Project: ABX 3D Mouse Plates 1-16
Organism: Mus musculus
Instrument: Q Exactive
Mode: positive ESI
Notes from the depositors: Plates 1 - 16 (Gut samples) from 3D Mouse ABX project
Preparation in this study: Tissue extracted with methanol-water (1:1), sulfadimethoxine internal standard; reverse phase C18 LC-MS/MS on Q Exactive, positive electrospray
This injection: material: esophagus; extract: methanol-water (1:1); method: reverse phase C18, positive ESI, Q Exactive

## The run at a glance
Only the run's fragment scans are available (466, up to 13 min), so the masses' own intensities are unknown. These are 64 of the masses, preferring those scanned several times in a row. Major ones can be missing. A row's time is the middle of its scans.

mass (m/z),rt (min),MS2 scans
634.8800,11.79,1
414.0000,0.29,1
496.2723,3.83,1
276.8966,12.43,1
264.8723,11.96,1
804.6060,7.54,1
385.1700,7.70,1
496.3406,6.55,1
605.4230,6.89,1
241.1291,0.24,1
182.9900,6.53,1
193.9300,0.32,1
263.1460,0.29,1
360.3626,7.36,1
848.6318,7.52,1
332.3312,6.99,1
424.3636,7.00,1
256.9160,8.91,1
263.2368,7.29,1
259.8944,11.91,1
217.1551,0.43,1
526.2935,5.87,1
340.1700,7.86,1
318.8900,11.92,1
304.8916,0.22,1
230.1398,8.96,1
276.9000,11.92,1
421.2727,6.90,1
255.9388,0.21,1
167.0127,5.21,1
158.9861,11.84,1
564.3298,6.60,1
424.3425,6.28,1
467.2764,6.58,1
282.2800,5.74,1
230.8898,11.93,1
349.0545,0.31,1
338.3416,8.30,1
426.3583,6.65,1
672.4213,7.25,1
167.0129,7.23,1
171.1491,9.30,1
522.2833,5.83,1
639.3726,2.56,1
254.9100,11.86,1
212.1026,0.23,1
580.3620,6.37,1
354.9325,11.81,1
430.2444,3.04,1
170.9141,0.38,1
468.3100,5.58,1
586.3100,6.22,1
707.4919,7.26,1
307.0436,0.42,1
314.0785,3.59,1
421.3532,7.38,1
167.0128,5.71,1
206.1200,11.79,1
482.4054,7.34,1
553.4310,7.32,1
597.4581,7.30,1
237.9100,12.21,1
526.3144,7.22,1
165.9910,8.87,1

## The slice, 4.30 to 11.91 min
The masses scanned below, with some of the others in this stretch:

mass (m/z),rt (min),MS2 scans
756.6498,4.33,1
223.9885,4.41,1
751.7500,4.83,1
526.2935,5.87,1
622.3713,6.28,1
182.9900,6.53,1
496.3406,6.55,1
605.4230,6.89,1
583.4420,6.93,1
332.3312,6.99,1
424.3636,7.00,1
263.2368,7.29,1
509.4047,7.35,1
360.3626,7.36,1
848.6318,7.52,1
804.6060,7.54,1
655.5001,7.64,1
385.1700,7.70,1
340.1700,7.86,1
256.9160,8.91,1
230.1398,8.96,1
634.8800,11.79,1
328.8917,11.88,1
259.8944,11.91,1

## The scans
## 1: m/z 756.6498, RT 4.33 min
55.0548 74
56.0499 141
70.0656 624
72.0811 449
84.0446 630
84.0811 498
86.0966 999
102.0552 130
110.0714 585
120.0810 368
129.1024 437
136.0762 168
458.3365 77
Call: No annotation.

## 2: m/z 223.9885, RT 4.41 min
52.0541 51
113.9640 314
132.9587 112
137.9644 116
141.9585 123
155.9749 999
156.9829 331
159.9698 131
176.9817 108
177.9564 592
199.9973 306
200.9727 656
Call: Likely inorganic or metal-containing ion.

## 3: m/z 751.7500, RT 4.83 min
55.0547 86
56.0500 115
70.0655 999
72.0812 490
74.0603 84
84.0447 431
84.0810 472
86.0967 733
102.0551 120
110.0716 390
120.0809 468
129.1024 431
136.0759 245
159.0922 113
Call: Unknown.

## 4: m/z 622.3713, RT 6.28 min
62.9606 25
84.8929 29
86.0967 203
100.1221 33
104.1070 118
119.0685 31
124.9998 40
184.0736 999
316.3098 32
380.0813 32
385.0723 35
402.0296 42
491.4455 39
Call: C30H57NO10P+; most likely C30H56NO10P as [M+H]+. No structure assigned. Likely class: Glycerophospholipids.
Assigned peaks: 86.0967: C5H12N+; 104.1070: C5H14NO+; 124.9998: C2H6O4P+; 184.0736: C5H15NO4P+

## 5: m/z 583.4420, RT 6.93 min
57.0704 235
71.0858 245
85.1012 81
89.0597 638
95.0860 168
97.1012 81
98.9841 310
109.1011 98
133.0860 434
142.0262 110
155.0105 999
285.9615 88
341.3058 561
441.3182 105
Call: Composition C30H63O10+; not identified further. Much of the strong signal is not assigned to this ion.

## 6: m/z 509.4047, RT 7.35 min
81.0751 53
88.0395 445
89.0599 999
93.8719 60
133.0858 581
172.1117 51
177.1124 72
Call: Ion formula probably C27H57O8+. This ion alone may not settle the call.

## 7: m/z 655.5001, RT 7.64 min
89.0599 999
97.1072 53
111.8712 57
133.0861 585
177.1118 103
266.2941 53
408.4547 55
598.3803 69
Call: Tentatively CCCCCCCCCCCCCCOCCOCCOCCOCCOCCOCCOCCOCCOCCOCCO or a related isomer (C34H70O11, [M+H]+). Likely class: Organooxygen compounds.
Assigned peaks: 89.0599: C4H9O2+; 133.0861: C6H13O3+; 177.1118: C8H17O4+

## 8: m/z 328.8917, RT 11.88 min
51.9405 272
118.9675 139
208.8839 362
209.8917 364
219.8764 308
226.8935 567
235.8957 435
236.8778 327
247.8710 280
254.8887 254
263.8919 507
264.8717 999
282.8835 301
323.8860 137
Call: Likely inorganic or metal-containing ion.

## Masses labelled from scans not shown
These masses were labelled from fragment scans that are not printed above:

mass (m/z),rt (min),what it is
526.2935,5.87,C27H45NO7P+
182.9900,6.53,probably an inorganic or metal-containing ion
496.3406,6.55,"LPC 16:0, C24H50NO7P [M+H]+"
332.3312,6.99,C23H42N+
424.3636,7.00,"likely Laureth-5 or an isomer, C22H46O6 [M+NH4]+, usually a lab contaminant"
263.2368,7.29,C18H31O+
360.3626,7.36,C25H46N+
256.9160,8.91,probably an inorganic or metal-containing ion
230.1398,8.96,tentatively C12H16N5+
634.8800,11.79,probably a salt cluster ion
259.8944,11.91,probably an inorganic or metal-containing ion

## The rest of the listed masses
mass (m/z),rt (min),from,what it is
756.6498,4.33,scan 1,unassigned
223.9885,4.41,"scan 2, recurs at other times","probably an inorganic or metal-containing ion (perhaps background, or a peak's tail)"
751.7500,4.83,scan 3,unassigned
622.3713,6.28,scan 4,probably C30H56NO10P [M+H]+
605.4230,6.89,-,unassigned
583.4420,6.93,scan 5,probably C30H63O10+ (the spectrum may be mixed)
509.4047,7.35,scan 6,tentatively C27H57O8+
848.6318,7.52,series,"probably a PEG-type polymer or detergent, one of a series 44.026 Da apart in neutral mass"
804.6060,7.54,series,"probably a PEG-type polymer or detergent, one of a series 44.026 Da apart in neutral mass"
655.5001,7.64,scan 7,"tentatively CCCCCCCCCCCCCCOCCOCCOCCOCCOCCOCCOCCOCCOCCOCCO or an isomer, C34H70O11 [M+H]+, usually a lab contaminant"
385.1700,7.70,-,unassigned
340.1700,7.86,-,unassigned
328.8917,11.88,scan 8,probably an inorganic or metal-containing ion